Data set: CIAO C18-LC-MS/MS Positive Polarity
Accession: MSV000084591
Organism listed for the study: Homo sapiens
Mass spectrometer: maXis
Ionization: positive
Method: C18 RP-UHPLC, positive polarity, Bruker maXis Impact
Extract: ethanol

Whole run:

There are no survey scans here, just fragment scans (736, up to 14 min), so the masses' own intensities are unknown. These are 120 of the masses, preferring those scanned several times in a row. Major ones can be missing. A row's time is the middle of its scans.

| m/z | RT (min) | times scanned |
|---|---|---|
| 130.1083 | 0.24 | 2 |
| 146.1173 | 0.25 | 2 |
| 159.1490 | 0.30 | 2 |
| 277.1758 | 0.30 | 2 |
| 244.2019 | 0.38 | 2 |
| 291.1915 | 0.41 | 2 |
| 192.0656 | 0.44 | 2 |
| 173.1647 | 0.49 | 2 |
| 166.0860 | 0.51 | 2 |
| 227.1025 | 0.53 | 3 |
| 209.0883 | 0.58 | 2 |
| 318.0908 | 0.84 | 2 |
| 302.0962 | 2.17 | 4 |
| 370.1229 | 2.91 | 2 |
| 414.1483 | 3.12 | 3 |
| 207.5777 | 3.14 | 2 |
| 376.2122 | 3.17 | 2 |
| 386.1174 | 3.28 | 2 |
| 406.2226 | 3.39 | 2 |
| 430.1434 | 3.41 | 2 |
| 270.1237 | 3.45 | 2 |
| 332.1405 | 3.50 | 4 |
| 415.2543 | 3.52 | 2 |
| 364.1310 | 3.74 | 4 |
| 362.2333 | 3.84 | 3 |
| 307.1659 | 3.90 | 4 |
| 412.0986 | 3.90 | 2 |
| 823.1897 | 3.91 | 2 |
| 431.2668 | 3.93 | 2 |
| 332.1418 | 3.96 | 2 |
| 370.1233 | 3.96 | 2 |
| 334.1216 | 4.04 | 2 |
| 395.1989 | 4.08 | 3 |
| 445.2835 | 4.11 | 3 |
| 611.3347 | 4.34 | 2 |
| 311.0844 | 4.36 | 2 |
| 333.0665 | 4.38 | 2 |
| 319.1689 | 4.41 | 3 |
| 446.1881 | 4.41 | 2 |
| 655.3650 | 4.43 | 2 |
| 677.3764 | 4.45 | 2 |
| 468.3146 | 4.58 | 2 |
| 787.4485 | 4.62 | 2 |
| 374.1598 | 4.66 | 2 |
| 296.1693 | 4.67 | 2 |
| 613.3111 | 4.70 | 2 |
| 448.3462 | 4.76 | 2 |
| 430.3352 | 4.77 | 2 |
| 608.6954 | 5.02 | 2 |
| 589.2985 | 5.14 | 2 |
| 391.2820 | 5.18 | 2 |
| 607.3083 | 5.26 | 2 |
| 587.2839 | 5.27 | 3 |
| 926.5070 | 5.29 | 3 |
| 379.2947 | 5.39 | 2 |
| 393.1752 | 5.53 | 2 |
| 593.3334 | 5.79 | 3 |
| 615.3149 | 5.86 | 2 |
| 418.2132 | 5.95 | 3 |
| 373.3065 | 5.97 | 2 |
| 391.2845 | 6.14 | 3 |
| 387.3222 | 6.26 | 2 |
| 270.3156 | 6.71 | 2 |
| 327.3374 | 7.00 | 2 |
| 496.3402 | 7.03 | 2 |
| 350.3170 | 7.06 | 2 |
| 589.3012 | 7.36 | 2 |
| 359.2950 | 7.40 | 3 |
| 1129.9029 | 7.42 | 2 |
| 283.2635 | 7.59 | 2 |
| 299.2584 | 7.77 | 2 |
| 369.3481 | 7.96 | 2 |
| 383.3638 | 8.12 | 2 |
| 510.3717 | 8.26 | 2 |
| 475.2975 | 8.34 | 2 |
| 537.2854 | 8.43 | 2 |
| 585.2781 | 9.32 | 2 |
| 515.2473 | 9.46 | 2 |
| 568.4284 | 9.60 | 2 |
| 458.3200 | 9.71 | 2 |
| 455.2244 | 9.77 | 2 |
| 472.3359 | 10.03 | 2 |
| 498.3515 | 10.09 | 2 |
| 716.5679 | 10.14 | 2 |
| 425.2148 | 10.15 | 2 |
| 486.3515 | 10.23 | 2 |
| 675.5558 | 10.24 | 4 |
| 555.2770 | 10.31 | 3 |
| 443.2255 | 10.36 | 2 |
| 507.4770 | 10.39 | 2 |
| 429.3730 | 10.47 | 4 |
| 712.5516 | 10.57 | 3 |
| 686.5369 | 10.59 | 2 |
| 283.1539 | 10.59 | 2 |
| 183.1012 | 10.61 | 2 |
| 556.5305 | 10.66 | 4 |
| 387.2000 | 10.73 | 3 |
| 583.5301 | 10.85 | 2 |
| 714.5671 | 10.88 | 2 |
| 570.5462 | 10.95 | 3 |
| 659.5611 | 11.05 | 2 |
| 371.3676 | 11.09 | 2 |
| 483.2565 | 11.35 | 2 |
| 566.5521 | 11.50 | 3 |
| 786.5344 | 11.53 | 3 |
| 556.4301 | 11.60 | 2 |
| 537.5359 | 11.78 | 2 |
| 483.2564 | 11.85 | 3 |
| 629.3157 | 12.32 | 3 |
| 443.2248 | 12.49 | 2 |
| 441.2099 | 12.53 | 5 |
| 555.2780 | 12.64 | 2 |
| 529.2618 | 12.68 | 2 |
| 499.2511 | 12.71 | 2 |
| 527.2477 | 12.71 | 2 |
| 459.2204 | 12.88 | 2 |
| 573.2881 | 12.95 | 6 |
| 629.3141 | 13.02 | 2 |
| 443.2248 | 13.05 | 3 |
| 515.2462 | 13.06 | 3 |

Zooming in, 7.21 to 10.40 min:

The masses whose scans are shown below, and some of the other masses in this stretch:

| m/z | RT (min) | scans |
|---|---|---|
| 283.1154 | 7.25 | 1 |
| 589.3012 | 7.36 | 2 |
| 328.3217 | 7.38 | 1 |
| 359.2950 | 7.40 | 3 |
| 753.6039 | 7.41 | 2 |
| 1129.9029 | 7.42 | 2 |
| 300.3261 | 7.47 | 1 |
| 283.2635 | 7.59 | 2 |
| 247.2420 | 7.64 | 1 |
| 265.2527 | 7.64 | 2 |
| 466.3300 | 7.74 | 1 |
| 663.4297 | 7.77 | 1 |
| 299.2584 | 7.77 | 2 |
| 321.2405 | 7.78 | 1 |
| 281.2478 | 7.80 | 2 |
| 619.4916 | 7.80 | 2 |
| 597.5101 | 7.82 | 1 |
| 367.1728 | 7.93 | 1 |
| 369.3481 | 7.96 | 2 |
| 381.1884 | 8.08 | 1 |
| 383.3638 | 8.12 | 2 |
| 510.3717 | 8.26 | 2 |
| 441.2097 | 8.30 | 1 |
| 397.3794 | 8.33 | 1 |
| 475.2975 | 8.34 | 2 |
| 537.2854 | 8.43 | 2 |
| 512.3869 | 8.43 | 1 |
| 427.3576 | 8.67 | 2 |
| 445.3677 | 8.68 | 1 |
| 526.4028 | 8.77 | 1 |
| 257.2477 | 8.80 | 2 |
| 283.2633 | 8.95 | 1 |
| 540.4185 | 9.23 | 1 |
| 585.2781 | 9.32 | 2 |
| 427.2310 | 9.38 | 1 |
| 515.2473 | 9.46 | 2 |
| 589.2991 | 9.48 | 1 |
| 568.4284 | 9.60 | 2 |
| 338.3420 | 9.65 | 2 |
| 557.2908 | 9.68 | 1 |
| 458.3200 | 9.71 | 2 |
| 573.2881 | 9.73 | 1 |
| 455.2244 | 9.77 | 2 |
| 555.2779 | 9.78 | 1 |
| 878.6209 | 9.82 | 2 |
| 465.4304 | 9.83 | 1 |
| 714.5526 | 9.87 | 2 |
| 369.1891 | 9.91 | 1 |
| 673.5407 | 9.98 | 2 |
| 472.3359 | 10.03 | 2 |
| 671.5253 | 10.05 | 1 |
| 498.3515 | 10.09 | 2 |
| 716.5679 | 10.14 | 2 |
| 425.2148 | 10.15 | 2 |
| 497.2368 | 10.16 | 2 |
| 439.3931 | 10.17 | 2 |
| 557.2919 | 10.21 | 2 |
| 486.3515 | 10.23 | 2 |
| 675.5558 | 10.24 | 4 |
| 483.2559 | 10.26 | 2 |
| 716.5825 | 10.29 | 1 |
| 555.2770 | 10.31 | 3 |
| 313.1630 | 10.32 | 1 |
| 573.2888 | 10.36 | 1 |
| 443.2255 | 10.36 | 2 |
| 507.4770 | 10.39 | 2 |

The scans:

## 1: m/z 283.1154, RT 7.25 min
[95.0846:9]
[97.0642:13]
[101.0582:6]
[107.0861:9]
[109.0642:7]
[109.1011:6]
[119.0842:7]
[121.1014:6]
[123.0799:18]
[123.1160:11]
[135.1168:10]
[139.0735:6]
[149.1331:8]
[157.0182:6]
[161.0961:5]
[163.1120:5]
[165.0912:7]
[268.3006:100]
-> Best ion formula, uncertain: C12H20NaO6+. Some main peaks are unassigned, so the spectrum may be mixed.

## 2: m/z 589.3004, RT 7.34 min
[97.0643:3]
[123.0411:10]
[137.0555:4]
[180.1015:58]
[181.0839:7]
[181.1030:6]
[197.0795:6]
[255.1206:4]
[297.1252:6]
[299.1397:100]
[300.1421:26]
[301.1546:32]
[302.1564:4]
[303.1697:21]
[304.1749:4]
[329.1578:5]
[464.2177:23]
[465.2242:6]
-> [M+H]+ of C33H40N4O6; a weak lead is C=CC1=C(C)C(Cc2[nH]c(Cc3[nH]c(C=C4NC(=O)C(C)=C4CC)c(C)c3CCC(=O)O)c(CCC(=O)O)c2C)NC1=O or something close to it. Confidence 0.51.
Assigned peaks:
- 137.0555 = C3H9N2O4+
- 180.1015 = C10H14NO2+
- 299.1397 = C17H19N2O3+
- 301.1546 = C17H21N2O3+
- 303.1697 = C17H23N2O3+
- 464.2177 = C26H30N3O5+

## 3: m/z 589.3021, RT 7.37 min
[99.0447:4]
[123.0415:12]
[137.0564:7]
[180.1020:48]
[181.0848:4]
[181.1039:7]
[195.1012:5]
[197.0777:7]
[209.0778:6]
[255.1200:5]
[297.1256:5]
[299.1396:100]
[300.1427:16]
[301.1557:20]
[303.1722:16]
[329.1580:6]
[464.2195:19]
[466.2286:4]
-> C33H41N4O6+; most likely C33H40N4O6 as [M+H]+. No structure assigned. Confidence 0.80.
Assigned peaks:
- 99.0447 = C5H7O2+
- 180.1020 = C10H14NO2+
- 181.0848 = C10H13O3+
- 195.1012 = C11H15O3+
- 299.1396 = C17H19N2O3+
- 301.1557 = C20H19N3+•
- 464.2195 = C31H30NO3+
Candidates for C33H40N4O6 [M+H]+, with the chance of each:
- 0.22 C=CC1=C(C)C(Cc2[nH]c(Cc3[nH]c(CC4NC(=O)C(C)=C4C=C)c(C)c3CCC(=O)O)c(CCC(=O)O)c2C)NC1=O
- 0.78 none of these

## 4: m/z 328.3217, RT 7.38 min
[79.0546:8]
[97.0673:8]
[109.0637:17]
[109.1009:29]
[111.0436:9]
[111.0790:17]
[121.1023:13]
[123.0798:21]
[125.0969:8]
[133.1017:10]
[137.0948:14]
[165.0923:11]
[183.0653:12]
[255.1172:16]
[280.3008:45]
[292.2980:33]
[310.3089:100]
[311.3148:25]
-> Composition C20H42NO2+; not identified further. Confidence 0.98.
Assigned peaks:
- 79.0546 = C6H7+
- 109.0637 = C7H9O+
- 109.1009 = C8H13+
- 133.1017 = C10H13+
- 137.0948 = C9H13O+
- 292.2980 = C20H38N+ loss of 2 H2O
- 310.3089 = C20H40NO+ loss of H2O

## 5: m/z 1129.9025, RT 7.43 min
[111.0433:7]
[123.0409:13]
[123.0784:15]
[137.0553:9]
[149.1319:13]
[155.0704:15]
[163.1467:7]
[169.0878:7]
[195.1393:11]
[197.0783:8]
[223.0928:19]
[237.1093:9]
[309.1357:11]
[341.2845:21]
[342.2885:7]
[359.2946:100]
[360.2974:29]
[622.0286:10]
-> Low-mass fragments fit 155.0704 C8H11O3+, 149.1319 C11H17+.

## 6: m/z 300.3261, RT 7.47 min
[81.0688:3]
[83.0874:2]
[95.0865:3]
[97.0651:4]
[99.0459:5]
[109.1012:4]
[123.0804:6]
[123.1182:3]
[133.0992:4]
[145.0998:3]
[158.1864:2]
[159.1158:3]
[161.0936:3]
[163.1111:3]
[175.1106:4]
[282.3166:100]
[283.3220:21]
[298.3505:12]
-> Best ion formula, uncertain: C19H42NO+. A better scan would help confirm this.

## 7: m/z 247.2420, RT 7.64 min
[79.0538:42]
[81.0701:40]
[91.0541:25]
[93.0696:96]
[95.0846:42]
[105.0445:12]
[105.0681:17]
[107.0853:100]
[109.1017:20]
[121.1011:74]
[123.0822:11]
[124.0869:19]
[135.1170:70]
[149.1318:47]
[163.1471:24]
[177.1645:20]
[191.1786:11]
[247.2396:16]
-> Composition C18H31+; not identified further. Confidence 1.00.
Assigned peaks:
- 79.0538 = C6H7+
- 81.0701 = C6H9+
- 91.0541 = C7H7+
- 93.0696 = C7H9+
- 95.0846 = C7H11+
- 107.0853 = C8H11+
- 109.1017 = C8H13+
- 121.1011 = C9H13+
- 135.1170 = C10H15+
- 149.1318 = C11H17+ loss of C7H14
- 163.1471 = C12H19+ loss of C6H12
- 191.1786 = C14H23+ loss of C4H8
- 247.2396 = C18H31+ precursor

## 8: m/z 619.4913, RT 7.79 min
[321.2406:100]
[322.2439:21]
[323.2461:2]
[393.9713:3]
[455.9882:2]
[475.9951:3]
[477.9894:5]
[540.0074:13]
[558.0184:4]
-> Composition C36H68NaO6+; not identified further. Confidence 0.90.

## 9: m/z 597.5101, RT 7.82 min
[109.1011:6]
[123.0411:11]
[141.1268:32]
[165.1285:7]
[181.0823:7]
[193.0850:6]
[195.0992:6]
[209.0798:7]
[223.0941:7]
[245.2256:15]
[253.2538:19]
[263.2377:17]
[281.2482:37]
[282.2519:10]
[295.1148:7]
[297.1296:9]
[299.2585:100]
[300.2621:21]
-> Composition C36H69O6+; not identified further. Confidence 0.94.
Assigned peaks:
- 109.1011 = C8H13+
- 141.1268 = C9H17O+
- 193.0850 = C11H13O3+
- 245.2256 = C18H29+
- 263.2377 = C18H31O+
- 281.2482 = C18H33O2+
- 299.2585 = C18H35O3+

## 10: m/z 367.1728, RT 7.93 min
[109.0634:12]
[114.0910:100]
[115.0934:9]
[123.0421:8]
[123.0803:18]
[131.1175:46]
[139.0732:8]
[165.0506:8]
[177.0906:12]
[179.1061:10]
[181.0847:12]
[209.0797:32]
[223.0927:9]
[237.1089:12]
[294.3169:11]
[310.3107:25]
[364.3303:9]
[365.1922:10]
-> Best ion formula, uncertain: C17H28NaO7+. The call may need more than this one scan. Some main peaks are unassigned, so the spectrum may be mixed.

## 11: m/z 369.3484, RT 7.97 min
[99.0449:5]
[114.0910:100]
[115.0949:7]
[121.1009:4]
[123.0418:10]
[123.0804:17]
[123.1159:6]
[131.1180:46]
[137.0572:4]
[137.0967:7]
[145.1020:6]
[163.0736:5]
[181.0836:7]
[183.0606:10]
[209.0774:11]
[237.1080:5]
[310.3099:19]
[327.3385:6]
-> Low-mass fragments fit 131.1180 C6H15N2O+, 123.1159 C9H15+. Tentative formulas, best first: C22H45N2O2+, score 0.41.

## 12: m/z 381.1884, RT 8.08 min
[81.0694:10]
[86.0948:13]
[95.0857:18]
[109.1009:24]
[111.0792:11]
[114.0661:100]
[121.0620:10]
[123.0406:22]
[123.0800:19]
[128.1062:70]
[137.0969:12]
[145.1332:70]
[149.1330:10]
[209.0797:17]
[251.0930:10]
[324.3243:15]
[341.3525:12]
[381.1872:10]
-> Low-mass fragments fit 145.1332 C7H17N2O+, 114.0661 C4H8N3O+, 109.1009 C8H13+, 95.0857 C7H11+, 81.0694 C6H9+.

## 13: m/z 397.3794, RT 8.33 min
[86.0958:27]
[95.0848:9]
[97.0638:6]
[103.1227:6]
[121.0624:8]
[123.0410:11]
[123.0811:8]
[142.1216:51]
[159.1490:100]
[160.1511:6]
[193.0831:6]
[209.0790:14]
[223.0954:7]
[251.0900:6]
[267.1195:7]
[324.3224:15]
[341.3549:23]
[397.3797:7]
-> Low-mass fragments fit 159.1490 C8H19N2O+, 103.1227 C5H15N2+, 95.0848 C7H11+, 86.0958 C5H12N+. Tentative formulas, best first: C24H49N2O2+, score 0.35.

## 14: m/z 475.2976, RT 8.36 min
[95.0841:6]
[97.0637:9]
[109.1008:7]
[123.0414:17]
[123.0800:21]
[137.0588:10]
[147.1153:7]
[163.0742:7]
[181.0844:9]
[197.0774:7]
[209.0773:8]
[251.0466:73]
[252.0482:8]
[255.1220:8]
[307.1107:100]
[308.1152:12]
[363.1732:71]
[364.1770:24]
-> C28H44O4P+; most likely C28H43O4P as [M+H]+. No structure assigned.

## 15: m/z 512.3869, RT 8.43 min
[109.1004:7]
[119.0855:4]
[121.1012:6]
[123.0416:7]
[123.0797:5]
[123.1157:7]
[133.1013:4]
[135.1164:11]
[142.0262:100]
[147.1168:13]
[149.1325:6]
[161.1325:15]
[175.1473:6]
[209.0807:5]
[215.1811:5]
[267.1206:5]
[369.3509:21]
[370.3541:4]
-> C29H55NO4P+; most likely C29H54NO4P as [M+H]+. No structure assigned. Confidence 0.77.
Assigned peaks:
- 109.1004 = C8H13+
- 119.0855 = C9H11+
- 121.1012 = C9H13+
- 123.1157 = C9H15+
- 133.1013 = C10H13+
- 135.1164 = C10H15+
- 142.0262 = C2H9NO4P+
- 147.1168 = C11H15+
- 149.1325 = C11H17+
- 161.1325 = C12H17+
- 175.1473 = C13H19+
- 369.3509 = C27H45+
Candidates for C29H54NO4P [M+H]+, with the chance of each:
- 0.16 CC(C)CCCC(C)C1CCC2C3CCC4CC(OP(=O)(O)OCCN)CCC4(C)C3CCC12C (in silico)
- 0.84 none of these

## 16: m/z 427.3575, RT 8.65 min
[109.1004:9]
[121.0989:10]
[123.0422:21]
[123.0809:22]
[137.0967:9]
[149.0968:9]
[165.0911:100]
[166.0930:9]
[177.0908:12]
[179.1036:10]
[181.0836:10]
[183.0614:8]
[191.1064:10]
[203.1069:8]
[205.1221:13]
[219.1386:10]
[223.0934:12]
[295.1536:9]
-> Composition C29H47O2+; not identified further. Confidence 0.97. Class: Prenol lipids.
Assigned peaks:
- 109.1004 = C8H13+
- 137.0967 = C9H13O+
- 165.0911 = C10H13O2+
- 177.0908 = C11H13O2+
- 191.1064 = C12H15O2+
- 203.1069 = C13H15O2+
- 205.1221 = C13H17O2+
- 219.1386 = C14H19O2+

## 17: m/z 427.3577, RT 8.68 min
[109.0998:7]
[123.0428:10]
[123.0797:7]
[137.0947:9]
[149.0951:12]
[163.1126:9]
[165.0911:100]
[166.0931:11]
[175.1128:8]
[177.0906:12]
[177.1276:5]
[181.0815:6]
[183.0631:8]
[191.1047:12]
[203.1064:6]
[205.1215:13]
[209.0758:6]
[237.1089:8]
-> Composition C29H47O2+; not identified further. A better scan would help confirm this. Confidence 0.94.
Assigned peaks:
- 149.0951 = C10H13O+
- 165.0911 = C10H13O2+
- 177.0906 = C11H13O2+
- 177.1276 = C12H17O+
- 203.1064 = C13H15O2+
- 205.1215 = C13H17O2+

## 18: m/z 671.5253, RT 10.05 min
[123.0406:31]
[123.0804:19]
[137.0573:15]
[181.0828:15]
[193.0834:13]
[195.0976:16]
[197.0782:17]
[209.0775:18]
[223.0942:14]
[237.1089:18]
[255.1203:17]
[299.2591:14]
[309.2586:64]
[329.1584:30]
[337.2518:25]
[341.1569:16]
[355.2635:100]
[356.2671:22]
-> Unknown.

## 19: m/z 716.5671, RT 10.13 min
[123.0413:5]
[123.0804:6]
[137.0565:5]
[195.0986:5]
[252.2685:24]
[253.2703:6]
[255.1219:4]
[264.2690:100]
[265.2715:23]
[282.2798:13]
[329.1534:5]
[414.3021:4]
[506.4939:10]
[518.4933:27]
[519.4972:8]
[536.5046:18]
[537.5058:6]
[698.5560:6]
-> C40H78NO9+; most likely C40H77NO9 as [M+H]+. No structure assigned. Confidence 0.97.
Assigned peaks:
- 252.2685 = C17H34N+
- 255.1219 = C13H19O5+
- 264.2690 = C18H34N+
- 282.2798 = C18H36NO+
- 506.4939 = C33H64NO2+
- 518.4933 = C34H64NO2+
- 536.5046 = C34H66NO3+
- 698.5560 = C40H76NO8+ loss of H2O

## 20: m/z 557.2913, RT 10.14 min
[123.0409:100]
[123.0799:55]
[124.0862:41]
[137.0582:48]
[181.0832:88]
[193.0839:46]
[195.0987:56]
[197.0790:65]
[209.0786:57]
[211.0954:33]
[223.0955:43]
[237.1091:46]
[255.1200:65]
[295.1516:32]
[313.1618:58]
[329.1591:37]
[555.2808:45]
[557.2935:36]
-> Low-mass fragments fit 124.0862 C6H10N3+.

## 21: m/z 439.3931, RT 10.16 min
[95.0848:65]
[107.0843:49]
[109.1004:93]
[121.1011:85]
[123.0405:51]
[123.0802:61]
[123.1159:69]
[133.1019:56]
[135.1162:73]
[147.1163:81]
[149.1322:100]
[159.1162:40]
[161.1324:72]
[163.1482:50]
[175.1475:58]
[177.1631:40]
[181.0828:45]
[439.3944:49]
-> Composition C31H51O+; not identified further. A better scan would help confirm this. Confidence 0.96.
Assigned peaks:
- 95.0848 = C7H11+
- 109.1004 = C8H13+
- 121.1011 = C9H13+
- 123.1159 = C9H15+
- 135.1162 = C10H15+
- 147.1163 = C11H15+
- 149.1322 = C11H17+
- 159.1162 = C12H15+
- 161.1324 = C12H17+
- 163.1482 = C12H19+
- 175.1475 = C13H19+
- 177.1631 = C13H21+
- 439.3944 = C31H51O+ precursor

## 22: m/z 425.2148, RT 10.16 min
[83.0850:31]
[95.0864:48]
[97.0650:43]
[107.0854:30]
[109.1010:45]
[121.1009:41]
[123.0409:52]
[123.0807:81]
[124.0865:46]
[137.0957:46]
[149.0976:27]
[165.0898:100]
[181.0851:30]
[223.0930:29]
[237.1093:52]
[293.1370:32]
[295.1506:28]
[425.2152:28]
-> C20H34NaO8+; most likely C20H34O8 as [M+Na]+. No structure assigned. A better scan would help confirm this. Confidence 0.86.
Assigned peaks:
- 83.0850 = C6H11+
- 97.0650 = C6H9O+
- 107.0854 = C8H11+
- 109.1010 = C8H13+
- 121.1009 = C9H13+
- 137.0957 = C9H13O+
- 165.0898 = C10H13O2+
- 181.0851 = C10H13O3+
- 223.0930 = C10H16NaO4+
- 237.1093 = C11H18NaO4+
- 295.1506 = C14H24NaO5+
- 425.2152 = C20H34NaO8+ precursor

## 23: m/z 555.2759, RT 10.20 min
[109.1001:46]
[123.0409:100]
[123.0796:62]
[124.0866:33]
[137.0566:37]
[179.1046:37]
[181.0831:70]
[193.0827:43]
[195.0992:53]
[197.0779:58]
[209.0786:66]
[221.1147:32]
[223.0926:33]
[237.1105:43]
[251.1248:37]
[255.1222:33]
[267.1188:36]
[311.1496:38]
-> Low-mass fragments fit 124.0866 C6H10N3+, 109.1001 C8H13+.

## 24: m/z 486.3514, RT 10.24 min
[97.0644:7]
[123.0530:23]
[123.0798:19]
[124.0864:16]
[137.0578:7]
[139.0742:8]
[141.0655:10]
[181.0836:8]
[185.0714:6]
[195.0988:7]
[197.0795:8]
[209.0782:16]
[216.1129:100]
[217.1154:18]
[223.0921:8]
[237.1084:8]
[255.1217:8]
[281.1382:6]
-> Low-mass fragments fit 141.0655 C6H9N2O2+, 124.0864 C6H10N3+.

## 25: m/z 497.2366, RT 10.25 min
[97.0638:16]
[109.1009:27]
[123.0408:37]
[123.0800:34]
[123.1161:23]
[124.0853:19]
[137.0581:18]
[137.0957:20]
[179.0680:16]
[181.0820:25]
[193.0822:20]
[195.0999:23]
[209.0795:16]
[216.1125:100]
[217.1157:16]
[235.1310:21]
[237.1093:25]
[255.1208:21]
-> Low-mass fragments fit 123.1161 C9H15+, 109.1009 C8H13+.

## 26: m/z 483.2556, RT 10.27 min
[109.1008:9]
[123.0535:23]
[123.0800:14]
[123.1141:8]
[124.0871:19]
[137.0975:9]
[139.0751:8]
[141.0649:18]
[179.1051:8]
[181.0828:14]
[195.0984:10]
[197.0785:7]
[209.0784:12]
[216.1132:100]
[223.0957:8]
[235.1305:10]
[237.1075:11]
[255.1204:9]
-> Low-mass fragments fit 141.0649 C6H9N2O2+, 109.1008 C8H13+.

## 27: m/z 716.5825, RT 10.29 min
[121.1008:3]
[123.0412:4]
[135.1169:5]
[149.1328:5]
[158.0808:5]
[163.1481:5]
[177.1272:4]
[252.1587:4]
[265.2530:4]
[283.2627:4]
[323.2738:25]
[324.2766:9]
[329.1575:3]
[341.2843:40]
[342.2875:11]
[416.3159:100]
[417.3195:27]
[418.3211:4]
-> C44H78NO6+; most likely C44H77NO6 as [M+H]+. No structure assigned. Confidence 0.89.
Assigned peaks:
- 135.1169 = C10H15+
- 149.1328 = C11H17+
- 158.0808 = C7H12NO3+
- 163.1481 = C12H19+
- 265.2530 = C18H33O+
- 283.2627 = C18H35O2+
- 323.2738 = C24H35+
- 341.2843 = C24H37O+
- 416.3159 = C26H42NO3+
Candidates for C44H77NO6 [M+H]+, with the chance of each:
- 0.17 CCCCCCC(O)CCCCCCCCCCC(=O)OC1CCC2(C)C(CCC3C2CCC2(C)C(C(C)CCC(=O)NCC(=O)O)CCC32)C1 (in silico)
- 0.83 none of these

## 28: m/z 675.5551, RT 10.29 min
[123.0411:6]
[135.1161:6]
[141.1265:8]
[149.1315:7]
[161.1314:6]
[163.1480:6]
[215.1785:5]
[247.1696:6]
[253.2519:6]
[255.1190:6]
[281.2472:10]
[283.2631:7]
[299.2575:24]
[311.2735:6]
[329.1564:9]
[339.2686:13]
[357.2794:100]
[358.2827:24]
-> C42H75O6+; most likely C42H74O6 as [M+H]+. No structure assigned. A better scan would help confirm this. Confidence 0.83.
Assigned peaks:
- 135.1161 = C10H15+
- 141.1265 = C9H17O+
- 149.1315 = C11H17+
- 161.1314 = C12H17+
- 163.1480 = C12H19+
- 215.1785 = C16H23+
- 247.1696 = C16H23O2+
- 253.2519 = C17H33O+
- 281.2472 = C18H33O2+
- 283.2631 = C18H35O2+
- 299.2575 = C18H35O3+
- 311.2735 = C23H35+
- 339.2686 = C24H35O+
- 357.2794 = C24H37O2+
Candidates for C42H74O6 [M+H]+, with the chance of each:
- 0.07 CCCCCCC(O)CCCCCCCCCCC(=O)OC1CCC2(C)C(CCC3C2CC(O)C2(C)C(C(C)CCC(=O)O)CCC32)C1 (in silico)
- 0.05 CCCCCCC(O)CCCCCCCCCCC(=O)OC1CCC2(C)C(C1)CC(O)C1C2CCC2(C)C(C(C)CCC(=O)O)CCC12 (in silico)
- 0.88 none of these

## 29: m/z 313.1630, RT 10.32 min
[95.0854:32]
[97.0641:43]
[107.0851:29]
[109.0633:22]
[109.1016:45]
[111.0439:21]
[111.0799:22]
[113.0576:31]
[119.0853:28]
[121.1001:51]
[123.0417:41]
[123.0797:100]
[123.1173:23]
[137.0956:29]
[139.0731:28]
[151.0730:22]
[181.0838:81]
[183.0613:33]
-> Best ion formula, uncertain: C14H26NaO6+. This ion alone may not settle the call. Confidence 0.62.
Assigned peaks:
- 95.0854 = C7H11+
- 97.0641 = C6H9O+
- 107.0851 = C8H11+
- 109.1016 = C8H13+
- 111.0439 = C6H7O2+
- 111.0799 = C7H11O+
- 113.0576 = C4H10NaO2+
- 119.0853 = C9H11+
- 121.1001 = C9H13+
- 123.1173 = C9H15+
- 137.0956 = C9H13O+
- 139.0731 = C6H12NaO2+
- 151.0730 = C7H12NaO2+
- 181.0838 = C8H14NaO3+

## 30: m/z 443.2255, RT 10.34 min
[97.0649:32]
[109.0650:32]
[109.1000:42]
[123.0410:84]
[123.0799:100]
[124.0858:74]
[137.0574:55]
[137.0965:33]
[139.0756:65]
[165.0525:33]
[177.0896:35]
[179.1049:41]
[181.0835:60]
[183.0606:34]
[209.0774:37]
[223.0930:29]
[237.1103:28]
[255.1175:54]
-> Best ion formula, uncertain: C20H36NaO9+. A better scan would help confirm this. Confidence 0.72.
Assigned peaks:
- 97.0649 = C6H9O+
- 109.0650 = C7H9O+
- 109.1000 = C8H13+
- 137.0574 = C6H10NaO2+
- 137.0965 = C9H13O+
- 139.0756 = C8H11O2+
- 165.0525 = C7H10NaO3+
- 181.0835 = C8H14NaO3+
- 223.0930 = C10H16NaO4+
- 237.1103 = C11H18NaO4+

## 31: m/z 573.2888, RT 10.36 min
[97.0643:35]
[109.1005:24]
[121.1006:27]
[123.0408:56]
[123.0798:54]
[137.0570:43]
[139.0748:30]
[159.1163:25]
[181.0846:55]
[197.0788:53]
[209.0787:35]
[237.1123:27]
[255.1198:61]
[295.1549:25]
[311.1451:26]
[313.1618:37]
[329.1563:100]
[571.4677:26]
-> Low-mass fragments fit 159.1163 C12H15+, 121.1006 C9H13+, 109.1005 C8H13+.

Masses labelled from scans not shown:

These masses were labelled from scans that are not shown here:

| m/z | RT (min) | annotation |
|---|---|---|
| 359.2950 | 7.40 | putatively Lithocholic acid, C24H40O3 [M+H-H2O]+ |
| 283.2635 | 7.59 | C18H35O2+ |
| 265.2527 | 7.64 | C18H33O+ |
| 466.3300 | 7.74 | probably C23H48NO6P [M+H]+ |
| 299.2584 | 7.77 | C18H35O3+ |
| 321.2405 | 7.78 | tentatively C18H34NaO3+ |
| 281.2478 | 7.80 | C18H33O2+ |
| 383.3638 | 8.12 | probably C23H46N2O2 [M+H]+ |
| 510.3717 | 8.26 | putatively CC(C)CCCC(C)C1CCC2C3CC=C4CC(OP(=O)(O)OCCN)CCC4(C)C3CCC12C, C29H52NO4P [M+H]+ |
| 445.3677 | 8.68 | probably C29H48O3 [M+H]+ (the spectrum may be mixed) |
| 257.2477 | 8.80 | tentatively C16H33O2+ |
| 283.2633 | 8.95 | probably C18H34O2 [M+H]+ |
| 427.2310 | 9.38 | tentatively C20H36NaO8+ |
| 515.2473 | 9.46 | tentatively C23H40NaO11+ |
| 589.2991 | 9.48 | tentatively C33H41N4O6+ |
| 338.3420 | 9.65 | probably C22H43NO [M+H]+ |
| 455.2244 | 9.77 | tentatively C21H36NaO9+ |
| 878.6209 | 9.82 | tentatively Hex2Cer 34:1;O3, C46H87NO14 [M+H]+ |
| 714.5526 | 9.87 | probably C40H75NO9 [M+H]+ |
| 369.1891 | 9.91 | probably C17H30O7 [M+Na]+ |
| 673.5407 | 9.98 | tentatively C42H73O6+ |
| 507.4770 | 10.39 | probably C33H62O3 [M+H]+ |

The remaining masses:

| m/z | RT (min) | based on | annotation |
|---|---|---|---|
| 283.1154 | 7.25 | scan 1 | tentatively C12H20NaO6+ (the spectrum may be mixed) |
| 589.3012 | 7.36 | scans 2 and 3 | tentatively C=CC1=C(C)C(Cc2[nH]c(Cc3[nH]c(C=C4NC(=O)C(C)=C4CC)c(C)c3CCC(=O)O)c(CCC(=O)O)c2C)NC1=O or an isomer, C33H40N4O6 [M+H]+ |
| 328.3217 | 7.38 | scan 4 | C20H42NO2+ |
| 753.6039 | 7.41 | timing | probably [2M+H]+ of the molecule that gives 359.2950 (putatively Lithocholic acid) |
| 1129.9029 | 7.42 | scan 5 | not assigned |
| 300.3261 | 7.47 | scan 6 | tentatively C19H42NO+ |
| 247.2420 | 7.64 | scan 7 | C18H31+ |
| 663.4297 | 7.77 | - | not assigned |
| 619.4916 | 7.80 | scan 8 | C36H68NaO6+ |
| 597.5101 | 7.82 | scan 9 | C36H69O6+ |
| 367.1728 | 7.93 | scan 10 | tentatively C17H28NaO7+ (the spectrum may be mixed) |
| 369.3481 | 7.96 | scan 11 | not assigned |
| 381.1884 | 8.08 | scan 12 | not assigned |
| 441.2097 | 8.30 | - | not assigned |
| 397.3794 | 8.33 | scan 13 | not assigned |
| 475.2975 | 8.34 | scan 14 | probably C28H43O4P [M+H]+ |
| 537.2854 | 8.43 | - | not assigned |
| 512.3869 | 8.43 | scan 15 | probably C29H54NO4P [M+H]+ |
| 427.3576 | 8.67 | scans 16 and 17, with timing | probably [M+H-H2O]+ of the molecule that gives 445.3677 (C29H48O3) |
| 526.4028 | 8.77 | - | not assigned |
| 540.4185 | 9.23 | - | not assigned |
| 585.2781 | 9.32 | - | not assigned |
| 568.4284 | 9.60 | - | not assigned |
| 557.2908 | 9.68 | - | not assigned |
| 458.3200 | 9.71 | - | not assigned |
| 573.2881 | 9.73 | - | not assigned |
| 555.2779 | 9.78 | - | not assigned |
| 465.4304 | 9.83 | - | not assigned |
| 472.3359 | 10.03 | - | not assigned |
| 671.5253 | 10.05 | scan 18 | not assigned |
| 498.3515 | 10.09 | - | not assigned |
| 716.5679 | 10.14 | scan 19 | probably C40H77NO9 [M+H]+ |
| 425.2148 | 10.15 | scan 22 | probably C20H34O8 [M+Na]+ |
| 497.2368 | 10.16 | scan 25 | not assigned |
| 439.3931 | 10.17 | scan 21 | probably C31H51O+ |
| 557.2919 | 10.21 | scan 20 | not assigned |
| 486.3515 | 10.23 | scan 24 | not assigned |
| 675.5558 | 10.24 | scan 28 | probably C42H74O6 [M+H]+ |
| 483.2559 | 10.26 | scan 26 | not assigned |
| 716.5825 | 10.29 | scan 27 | probably C44H77NO6 [M+H]+ |
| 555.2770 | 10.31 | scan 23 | not assigned |
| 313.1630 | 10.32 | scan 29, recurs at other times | tentatively C14H26NaO6+ (perhaps background, or a peak's tail) |
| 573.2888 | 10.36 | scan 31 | not assigned |
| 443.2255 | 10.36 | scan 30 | tentatively C20H36NaO9+ |

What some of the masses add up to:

- At 7.40 min, 2 masses probably come from one molecule, putatively Lithocholic acid (C24H40O3): 359.2950 [M+H-H2O]+ and 753.6039 [2M+H]+.
- At 8.68 min, 2 masses probably come from one molecule, C29H48O3: 445.3677 [M+H]+ and 427.3576 [M+H-H2O]+.